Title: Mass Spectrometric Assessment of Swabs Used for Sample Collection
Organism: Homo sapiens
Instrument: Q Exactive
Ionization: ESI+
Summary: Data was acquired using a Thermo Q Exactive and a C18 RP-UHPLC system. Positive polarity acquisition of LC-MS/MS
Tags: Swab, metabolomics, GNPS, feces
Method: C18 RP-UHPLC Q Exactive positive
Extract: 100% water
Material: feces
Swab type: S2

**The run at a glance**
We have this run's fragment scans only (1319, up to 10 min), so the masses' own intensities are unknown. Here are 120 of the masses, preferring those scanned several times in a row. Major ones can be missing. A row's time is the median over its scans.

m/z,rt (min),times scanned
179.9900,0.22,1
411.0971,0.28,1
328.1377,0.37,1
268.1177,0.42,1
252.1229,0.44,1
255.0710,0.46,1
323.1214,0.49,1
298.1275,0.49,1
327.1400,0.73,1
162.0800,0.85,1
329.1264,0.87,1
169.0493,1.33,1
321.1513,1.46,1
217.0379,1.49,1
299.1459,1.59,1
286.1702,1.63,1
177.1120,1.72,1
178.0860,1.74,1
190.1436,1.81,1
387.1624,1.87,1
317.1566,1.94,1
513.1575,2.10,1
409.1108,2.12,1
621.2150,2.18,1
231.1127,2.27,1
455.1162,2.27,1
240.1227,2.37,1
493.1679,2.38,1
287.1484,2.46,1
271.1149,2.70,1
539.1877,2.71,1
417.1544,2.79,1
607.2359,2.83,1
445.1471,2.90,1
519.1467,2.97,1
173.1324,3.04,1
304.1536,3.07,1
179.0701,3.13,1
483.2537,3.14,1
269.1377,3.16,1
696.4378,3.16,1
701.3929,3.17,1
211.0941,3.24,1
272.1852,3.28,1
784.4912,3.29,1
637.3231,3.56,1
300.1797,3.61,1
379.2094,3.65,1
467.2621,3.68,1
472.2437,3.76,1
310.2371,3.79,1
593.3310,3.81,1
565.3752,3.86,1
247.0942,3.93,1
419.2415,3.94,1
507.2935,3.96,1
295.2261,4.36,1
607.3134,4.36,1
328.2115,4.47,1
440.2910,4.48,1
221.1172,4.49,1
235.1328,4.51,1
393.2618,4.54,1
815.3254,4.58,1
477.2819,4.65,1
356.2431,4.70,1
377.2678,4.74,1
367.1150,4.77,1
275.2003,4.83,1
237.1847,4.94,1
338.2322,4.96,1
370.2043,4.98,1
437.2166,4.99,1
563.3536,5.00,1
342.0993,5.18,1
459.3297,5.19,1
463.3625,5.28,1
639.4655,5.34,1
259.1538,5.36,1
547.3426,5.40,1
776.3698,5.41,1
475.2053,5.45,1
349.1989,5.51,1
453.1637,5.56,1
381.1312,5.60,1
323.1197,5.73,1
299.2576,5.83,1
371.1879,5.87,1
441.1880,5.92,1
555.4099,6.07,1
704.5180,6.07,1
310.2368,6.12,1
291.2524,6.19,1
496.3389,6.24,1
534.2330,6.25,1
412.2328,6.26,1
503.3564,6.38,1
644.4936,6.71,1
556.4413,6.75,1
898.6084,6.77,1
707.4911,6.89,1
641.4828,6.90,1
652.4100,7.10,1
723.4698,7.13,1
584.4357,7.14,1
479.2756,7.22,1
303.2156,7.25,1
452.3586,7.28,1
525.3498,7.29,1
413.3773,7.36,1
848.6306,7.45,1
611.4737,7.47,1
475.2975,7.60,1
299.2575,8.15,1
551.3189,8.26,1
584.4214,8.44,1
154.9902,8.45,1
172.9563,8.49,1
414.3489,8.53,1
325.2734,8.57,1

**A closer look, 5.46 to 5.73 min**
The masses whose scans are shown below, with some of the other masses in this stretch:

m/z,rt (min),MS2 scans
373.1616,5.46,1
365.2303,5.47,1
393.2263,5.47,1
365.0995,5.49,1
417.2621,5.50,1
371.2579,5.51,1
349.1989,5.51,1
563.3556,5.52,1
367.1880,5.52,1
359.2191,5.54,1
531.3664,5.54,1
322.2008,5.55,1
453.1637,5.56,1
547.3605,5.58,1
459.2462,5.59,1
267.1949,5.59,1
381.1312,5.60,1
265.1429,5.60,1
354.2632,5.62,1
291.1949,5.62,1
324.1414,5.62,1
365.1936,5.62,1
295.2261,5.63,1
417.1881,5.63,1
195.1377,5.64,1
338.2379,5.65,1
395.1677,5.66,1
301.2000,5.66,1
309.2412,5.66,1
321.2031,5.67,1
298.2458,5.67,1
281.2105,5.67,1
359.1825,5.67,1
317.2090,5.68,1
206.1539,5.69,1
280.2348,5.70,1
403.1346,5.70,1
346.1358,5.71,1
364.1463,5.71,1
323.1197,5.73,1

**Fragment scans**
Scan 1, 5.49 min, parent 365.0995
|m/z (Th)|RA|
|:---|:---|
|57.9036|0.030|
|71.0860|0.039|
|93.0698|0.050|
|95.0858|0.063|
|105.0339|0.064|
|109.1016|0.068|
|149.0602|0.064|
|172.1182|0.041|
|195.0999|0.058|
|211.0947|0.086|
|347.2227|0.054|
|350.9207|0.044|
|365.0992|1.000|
Tentative composition C19H18NaO6+. (p = 0.79).
Peak formulas, by exact mass: 365.0992 C19H18NaO6+ (precursor) | 149.0602 C9H9O2+ | 109.1016 C8H13+ | 105.0339 C7H5O+ | 95.0858 C7H11+ | 93.0698 C7H9+ | 71.0860 C5H11+

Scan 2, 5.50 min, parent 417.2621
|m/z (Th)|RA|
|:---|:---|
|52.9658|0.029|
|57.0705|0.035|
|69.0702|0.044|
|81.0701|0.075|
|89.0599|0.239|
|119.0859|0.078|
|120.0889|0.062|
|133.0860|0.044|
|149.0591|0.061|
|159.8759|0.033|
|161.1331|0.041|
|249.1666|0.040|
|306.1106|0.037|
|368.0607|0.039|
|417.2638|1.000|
Tentative composition C25H37O5+. A better scan would help confirm this. (p = 0.79).
Candidates for C25H36O5 [M+H]+, with the chance of each: CC(=O)OC1CCC2(C)C(CCC3C4C(OC(C)=O)C=C(C(C)=O)C4(C)CCC32)C1, p=7% | Boletinin I, CC(C=O)=CCCC(C)=CCCC(C)=CCCC(C)=CCOC(=O)C(C)=CC(=O)O, p=4% | other, p=89%
Peak formulas, by exact mass: 417.2638 C25H37O5+ (precursor) | 161.1331 C12H17+ | 149.0591 C9H9O2+ | 119.0859 C9H11+ | 81.0701 C6H9+ | 69.0702 C5H9+ | 57.0705 C4H9+

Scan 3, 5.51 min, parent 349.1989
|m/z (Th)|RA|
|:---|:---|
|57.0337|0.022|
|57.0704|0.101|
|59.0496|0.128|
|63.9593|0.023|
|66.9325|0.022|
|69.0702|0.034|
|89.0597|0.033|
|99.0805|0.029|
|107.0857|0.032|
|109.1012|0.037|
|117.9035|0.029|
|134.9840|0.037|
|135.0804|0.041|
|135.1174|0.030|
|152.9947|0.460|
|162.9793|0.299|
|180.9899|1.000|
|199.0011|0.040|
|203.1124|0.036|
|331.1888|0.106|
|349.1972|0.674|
Likely formula C18H30O5 ([M+Na]+, ion C18H30NaO5+).

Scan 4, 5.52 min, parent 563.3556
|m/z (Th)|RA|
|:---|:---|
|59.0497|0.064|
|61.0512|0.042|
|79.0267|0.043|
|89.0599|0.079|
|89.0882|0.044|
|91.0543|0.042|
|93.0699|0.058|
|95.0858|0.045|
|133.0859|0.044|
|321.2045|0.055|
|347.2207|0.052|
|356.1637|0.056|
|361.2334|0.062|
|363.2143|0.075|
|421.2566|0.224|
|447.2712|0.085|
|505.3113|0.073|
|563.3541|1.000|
Likely formula C30H52O8 ([M+Na]+, ion C30H52NaO8+). A better scan would help confirm this. (p = 0.77).
Candidates for C30H52O8 [M+Na]+, with the chance of each: CC(C)(O)C=CCC(C)(O)C1CCC(C)(C2CCC(C3(C)CCC(C(C)(O)CC=CC(C)(C)OO)O3)O2)O1, p=17% | other, p=83%
Peak formulas, by exact mass: 563.3541 C30H52NaO8+ (precursor) | 447.2712 C24H40NaO6+ | 363.2143 C19H32NaO5+ | 361.2334 C20H34NaO4+ | 321.2045 C17H30NaO4+ | 95.0858 C7H11+ | 93.0699 C7H9+ | 91.0543 C7H7+ | 59.0497 C3H7O+

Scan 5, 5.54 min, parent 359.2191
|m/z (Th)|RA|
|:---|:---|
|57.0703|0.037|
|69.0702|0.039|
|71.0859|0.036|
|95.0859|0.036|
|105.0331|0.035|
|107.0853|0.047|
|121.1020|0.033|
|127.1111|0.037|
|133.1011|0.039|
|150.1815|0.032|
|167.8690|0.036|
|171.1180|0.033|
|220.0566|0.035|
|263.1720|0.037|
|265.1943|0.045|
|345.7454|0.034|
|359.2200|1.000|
Likely formula C20H32O4 ([M+Na]+, ion C20H32NaO4+). (p = 0.82).
Candidates for C20H32O4 [M+Na]+, with the chance of each: 3-Ketoaphidicolin, CC1(CO)C(=O)CCC2(C)C1CCC1CC3CC12CCC3(O)CO, p=34% | other, p=66%
Peak formulas, by exact mass: 359.2200 C20H32NaO4+ (precursor) | 265.1943 C20H25+ | 133.1011 C10H13+ | 127.1111 C8H15O+ | 121.1020 C9H13+ | 107.0853 C8H11+ | 105.0331 C7H5O+ | 95.0859 C7H11+ | 71.0859 C5H11+ | 69.0702 C5H9+ | 57.0703 C4H9+

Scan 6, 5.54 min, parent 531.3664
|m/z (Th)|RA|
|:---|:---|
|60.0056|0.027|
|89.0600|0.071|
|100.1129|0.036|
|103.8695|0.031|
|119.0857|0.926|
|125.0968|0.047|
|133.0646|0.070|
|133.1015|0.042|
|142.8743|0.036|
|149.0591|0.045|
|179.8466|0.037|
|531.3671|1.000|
Tentative formulas, best first: C32H51O6+, score 0.72. If right, neutral C32H50O6, [M+H]+. Assuming C32H51O6+: fragment formulas: 149.0591 C9H9O2+, 133.1015 C10H13+, 133.0646 C9H9O+, 125.0968 C8H13O+, 119.0857 C9H11+. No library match.

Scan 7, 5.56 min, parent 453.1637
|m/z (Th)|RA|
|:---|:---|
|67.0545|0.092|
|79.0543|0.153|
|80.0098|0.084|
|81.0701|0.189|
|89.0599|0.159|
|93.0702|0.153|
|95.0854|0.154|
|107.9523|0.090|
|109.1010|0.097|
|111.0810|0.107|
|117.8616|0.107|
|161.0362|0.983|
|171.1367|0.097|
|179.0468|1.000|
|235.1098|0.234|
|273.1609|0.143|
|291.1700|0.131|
Small ions: 111.0810 C7H11O+, 109.1010 C8H13+, 95.0854 C7H11+, 93.0702 C7H9+, 89.0599 C4H9O2+, 81.0701 C6H9+, 79.0543 C6H7+, 67.0545 C5H7+. Possible markers: 89.0599 (polyethylene glycol unit). No confident formula. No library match.

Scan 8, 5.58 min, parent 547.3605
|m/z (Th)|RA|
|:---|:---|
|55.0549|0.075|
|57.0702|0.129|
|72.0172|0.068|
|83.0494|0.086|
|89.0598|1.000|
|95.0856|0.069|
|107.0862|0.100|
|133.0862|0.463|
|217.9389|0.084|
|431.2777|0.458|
Likely formula C30H52O7 ([M+Na]+, ion C30H52NaO7+). (p = 0.81).
Peak formulas, by exact mass: 431.2777 C24H40NaO5+ | 107.0862 C8H11+ | 95.0856 C7H11+ | 83.0494 C5H7O+ | 57.0702 C4H9+ | 55.0549 C4H7+

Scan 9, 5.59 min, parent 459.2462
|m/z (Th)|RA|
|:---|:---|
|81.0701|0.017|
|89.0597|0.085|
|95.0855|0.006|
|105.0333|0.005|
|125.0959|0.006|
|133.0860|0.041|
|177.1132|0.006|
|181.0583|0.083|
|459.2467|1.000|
Small ions: 133.0860 C6H13O3+, 95.0855 C7H11+, 89.0597 C4H9O2+, 81.0701 C6H9+. Possible markers: 133.0860 (polyethylene glycol unit), 89.0597 (polyethylene glycol unit). Tentative formulas, best first: C23H36N2NaO6+, score 0.29. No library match.

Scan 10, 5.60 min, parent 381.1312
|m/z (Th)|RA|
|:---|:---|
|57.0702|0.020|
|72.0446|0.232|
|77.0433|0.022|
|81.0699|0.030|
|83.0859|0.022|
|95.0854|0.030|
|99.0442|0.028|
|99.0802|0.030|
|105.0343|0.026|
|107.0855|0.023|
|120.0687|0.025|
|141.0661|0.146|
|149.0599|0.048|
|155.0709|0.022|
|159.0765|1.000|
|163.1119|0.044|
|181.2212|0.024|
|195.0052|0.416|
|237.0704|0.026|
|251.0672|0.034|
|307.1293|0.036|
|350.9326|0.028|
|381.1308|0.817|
Tentative composition C20H22NaO6+. A better scan would help confirm this.

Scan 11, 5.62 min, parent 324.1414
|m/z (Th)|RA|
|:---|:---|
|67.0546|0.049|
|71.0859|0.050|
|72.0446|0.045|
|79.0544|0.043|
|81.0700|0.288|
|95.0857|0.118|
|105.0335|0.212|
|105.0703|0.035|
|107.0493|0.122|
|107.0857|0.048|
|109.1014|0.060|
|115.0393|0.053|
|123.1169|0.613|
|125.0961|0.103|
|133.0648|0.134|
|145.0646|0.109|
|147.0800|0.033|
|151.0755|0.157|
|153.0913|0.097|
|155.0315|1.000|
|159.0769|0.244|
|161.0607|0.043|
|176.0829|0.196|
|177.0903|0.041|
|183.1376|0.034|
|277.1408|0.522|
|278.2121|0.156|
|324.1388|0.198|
Likely formula C14H23NO6 ([M+Na]+, ion C14H23NNaO6+). (p = 0.90).
Peak formulas, by exact mass: 324.1388 C14H23NNaO6+ (precursor) | 177.0903 C11H13O2+ | 176.0829 C11H12O2+• | 161.0607 C10H9O2+ | 155.0315 C5H8NaO4+ | 153.0913 C9H13O2+ | 151.0755 C9H11O2+ | 145.0646 C10H9O+ | 133.0648 C9H9O+ | 125.0961 C8H13O+ | 123.1169 C9H15+ | 115.0393 C5H7O3+ | 109.1014 C8H13+ | 107.0857 C8H11+ | 107.0493 C7H7O+ | 105.0335 C7H5O+ | 95.0857 C7H11+ | 81.0700 C6H9+ | 79.0544 C6H7+ | 72.0446 C3H6NO+ | 71.0859 C5H11+ | 67.0546 C5H7+

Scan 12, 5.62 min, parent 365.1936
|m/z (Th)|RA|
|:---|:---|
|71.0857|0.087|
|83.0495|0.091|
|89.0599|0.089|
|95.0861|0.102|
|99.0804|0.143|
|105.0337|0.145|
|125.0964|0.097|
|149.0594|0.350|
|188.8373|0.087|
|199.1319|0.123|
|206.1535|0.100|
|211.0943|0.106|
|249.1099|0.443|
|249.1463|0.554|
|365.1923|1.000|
Likely formula C18H30O6 ([M+Na]+, ion C18H30NaO6+). A better scan would help confirm this. (p = 0.87).
Peak formulas, by exact mass: 365.1923 C18H30NaO6+ (precursor) | 249.1463 C13H22NaO3+ | 249.1099 C12H18NaO4+ | 211.0943 C9H16NaO4+ | 149.0594 C9H9O2+ | 125.0964 C8H13O+ | 105.0337 C7H5O+ | 99.0804 C6H11O+ | 95.0861 C7H11+ | 89.0599 C4H9O2+ | 83.0495 C5H7O+ | 71.0857 C5H11+

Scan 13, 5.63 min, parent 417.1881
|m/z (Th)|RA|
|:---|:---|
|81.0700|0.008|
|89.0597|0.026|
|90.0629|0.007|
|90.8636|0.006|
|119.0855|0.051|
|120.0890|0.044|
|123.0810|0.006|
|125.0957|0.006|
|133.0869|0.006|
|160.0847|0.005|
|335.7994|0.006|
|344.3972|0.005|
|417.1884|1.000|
Tentative composition C21H30NaO7+. (p = 0.61).
Peak formulas, by exact mass: 417.1884 C21H30NaO7+ (precursor) | 133.0869 C6H13O3+ | 125.0957 C8H13O+ | 123.0810 C8H11O+ | 119.0855 C9H11+ | 89.0597 C4H9O2+ | 81.0700 C6H9+

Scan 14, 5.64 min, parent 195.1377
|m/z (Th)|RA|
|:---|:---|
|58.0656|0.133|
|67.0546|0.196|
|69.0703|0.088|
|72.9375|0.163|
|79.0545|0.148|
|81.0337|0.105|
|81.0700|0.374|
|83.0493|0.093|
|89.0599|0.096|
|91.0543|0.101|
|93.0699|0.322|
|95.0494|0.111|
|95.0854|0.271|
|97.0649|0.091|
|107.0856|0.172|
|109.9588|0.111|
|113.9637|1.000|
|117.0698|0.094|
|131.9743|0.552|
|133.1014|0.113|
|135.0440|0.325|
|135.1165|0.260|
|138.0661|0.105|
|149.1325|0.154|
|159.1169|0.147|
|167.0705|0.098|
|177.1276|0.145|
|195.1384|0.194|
The ion is C12H19O2+. (p = 1.00).
Peak formulas, by exact mass: 195.1384 C12H19O2+ (precursor) | 177.1276 C12H17O+ loss of H2O | 159.1169 C12H15+ loss of 2 H2O | 149.1325 C11H17+ loss of CH2O2 | 135.1165 C10H15+ loss of C2H4O2 | 133.1014 C10H13+ loss of C2H6O2 | 117.0698 C9H9+ | 107.0856 C8H11+ loss of C4H8O2 | 97.0649 C6H9O+ loss of C6H10O | 95.0854 C7H11+ | 95.0494 C6H7O+ | 93.0699 C7H9+ | 91.0543 C7H7+ | 83.0493 C5H7O+ | 81.0700 C6H9+ | 81.0337 C5H5O+ | 79.0545 C6H7+ | 69.0703 C5H9+ | 67.0546 C5H7+

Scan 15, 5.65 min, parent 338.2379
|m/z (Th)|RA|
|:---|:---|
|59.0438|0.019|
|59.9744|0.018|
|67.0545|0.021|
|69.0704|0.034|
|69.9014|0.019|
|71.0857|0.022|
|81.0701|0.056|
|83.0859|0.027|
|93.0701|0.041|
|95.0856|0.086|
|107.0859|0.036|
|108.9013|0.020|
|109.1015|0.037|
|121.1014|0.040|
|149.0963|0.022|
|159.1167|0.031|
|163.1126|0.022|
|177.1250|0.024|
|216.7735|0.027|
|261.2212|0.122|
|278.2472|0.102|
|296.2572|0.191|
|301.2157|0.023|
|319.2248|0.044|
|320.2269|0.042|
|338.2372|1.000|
Tentative composition C18H34NaO4+. What was isolated is the M+1 isotope of that ion. (p = 0.72)

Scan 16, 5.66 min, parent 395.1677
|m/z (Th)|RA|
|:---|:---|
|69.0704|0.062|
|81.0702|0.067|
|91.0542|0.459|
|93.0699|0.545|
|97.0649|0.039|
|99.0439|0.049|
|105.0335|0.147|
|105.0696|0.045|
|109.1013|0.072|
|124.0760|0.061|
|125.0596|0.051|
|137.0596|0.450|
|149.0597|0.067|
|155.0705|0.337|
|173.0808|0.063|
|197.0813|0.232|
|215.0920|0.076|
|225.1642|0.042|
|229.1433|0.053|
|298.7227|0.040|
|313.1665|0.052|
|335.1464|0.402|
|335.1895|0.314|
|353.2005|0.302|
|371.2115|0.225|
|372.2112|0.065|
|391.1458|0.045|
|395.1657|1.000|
Likely formula C18H28O8 ([M+Na]+, ion C18H28NaO8+). (p = 0.90).
Peak formulas, by exact mass: 395.1657 C18H28NaO8+ (precursor) | 335.1464 C16H24NaO6+ loss of C2H4O2 | 229.1433 C12H21O4+ | 225.1642 C17H21+ | 215.0920 C10H15O5+ | 197.0813 C10H13O4+ | 173.0808 C8H13O4+ | 155.0705 C8H11O3+ | 149.0597 C9H9O2+ | 137.0596 C8H9O2+ | 125.0596 C7H9O2+ | 109.1013 C8H13+ | 105.0696 C8H9+ | 105.0335 C7H5O+ | 99.0439 C5H7O2+ | 97.0649 C6H9O+ | 93.0699 C7H9+ | 91.0542 C7H7+ | 81.0702 C6H9+ | 69.0704 C5H9+

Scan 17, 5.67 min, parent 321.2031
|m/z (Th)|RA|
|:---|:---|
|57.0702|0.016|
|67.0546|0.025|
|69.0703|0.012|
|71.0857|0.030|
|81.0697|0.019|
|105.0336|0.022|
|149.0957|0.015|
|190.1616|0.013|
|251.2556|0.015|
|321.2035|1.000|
Likely formula C17H30O4 ([M+Na]+, ion C17H30NaO4+). Another ion of the same compound would help confirm this. (p = 0.79).
Peak formulas, by exact mass: 321.2035 C17H30NaO4+ (precursor) | 149.0957 C10H13O+ | 105.0336 C7H5O+ | 81.0697 C6H9+ | 71.0857 C5H11+ | 69.0703 C5H9+ | 67.0546 C5H7+ | 57.0702 C4H9+

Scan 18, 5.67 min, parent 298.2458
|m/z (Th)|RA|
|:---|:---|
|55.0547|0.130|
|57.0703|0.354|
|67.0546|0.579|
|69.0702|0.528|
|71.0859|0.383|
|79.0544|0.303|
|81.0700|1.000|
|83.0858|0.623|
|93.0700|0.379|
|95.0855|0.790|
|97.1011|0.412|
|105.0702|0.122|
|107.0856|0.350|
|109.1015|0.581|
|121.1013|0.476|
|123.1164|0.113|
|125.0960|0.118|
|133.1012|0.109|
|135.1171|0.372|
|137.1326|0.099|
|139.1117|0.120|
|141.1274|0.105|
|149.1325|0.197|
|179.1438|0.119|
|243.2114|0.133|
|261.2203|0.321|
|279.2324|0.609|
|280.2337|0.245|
Tentative composition C18H33O3+. What was isolated is the M+1 isotope of that ion. (p = 0.80)

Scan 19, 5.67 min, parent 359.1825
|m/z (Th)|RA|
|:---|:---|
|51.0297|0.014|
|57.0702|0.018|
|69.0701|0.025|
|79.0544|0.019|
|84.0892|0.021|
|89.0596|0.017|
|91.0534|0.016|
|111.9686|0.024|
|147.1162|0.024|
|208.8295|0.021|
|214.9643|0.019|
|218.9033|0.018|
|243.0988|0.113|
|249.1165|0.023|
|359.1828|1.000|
Tentative composition C19H28NaO5+. (p = 0.79).
Peak formulas, by exact mass: 359.1828 C19H28NaO5+ (precursor) | 243.0988 C13H16NaO3+ | 147.1162 C11H15+ | 91.0534 C7H7+ | 79.0544 C6H7+ | 69.0701 C5H9+ | 57.0702 C4H9+

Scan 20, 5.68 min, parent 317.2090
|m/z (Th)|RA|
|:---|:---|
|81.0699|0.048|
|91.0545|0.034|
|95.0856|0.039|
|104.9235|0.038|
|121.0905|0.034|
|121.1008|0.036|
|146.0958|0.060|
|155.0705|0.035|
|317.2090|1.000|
The ion is C18H30NaO3+. Another ion of the same compound would help confirm this. (p = 0.97).
Peak formulas, by exact mass: 317.2090 C18H30NaO3+ (precursor) | 155.0705 C8H11O3+ | 121.1008 C9H13+ | 95.0856 C7H11+ | 91.0545 C7H7+ | 81.0699 C6H9+

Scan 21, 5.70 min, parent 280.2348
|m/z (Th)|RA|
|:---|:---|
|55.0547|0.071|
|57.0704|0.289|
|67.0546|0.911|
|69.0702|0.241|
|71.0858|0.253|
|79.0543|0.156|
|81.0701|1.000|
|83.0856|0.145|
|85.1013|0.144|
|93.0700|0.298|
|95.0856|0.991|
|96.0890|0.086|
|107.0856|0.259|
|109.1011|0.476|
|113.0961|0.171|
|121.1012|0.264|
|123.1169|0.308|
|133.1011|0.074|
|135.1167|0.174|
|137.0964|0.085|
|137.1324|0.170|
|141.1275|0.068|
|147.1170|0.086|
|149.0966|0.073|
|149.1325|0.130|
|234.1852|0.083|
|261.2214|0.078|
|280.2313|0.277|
The ion is C18H31O2+. What was isolated is the M+1 isotope of that ion. (p = 0.97)

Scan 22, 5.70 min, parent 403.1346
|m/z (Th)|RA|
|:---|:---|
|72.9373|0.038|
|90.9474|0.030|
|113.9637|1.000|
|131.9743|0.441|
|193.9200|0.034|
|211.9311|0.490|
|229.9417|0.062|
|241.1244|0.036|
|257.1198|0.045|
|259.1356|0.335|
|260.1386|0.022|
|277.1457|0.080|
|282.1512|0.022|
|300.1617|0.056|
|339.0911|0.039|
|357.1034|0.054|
Probably not a sample metabolite as such: iron adduct ion, FeC16H31N2O4S+. (p = 0.83)

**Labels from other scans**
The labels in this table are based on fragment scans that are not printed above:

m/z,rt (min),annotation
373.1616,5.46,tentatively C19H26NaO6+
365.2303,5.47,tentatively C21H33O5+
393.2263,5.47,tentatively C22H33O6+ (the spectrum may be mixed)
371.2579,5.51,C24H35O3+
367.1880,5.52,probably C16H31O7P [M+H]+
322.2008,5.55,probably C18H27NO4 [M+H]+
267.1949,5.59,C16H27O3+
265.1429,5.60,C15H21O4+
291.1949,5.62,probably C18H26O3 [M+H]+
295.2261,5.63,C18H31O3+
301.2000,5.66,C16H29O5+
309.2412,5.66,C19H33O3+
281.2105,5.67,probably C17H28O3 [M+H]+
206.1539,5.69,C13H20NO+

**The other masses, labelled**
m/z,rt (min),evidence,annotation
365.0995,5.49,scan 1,tentatively C19H18NaO6+
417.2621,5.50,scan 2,tentatively C25H37O5+
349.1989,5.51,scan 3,probably C18H30O5 [M+Na]+
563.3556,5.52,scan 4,probably C30H52O8 [M+Na]+
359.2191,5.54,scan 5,probably C20H32O4 [M+Na]+
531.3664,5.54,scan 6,not assigned
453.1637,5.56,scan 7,not assigned
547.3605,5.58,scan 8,probably C30H52O7 [M+Na]+
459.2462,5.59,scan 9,not assigned
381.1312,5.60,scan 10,tentatively C20H22NaO6+
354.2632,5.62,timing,probably [M+NH4]+ of the molecule that gives 359.2191 (C20H32O4)
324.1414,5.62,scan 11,probably C14H23NO6 [M+Na]+
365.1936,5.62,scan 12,probably C18H30O6 [M+Na]+
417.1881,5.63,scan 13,tentatively C21H30NaO7+
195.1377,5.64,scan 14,C12H19O2+
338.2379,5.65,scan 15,perhaps an isotope peak of C18H34NaO4+
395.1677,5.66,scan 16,probably C18H28O8 [M+Na]+
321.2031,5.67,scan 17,probably C17H30O4 [M+Na]+
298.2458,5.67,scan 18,perhaps an isotope peak of C18H33O3+
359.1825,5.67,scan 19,tentatively C19H28NaO5+
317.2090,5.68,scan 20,probably C18H30NaO3+
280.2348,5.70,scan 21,perhaps an isotope peak of C18H31O2+
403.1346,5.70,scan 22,probably an iron adduct ion
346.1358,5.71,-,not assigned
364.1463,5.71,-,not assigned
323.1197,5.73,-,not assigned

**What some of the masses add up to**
- At 5.54 min, 2 masses probably come from one molecule, C20H32O4: 359.2191 [M+Na]+ and 354.2632 [M+NH4]+.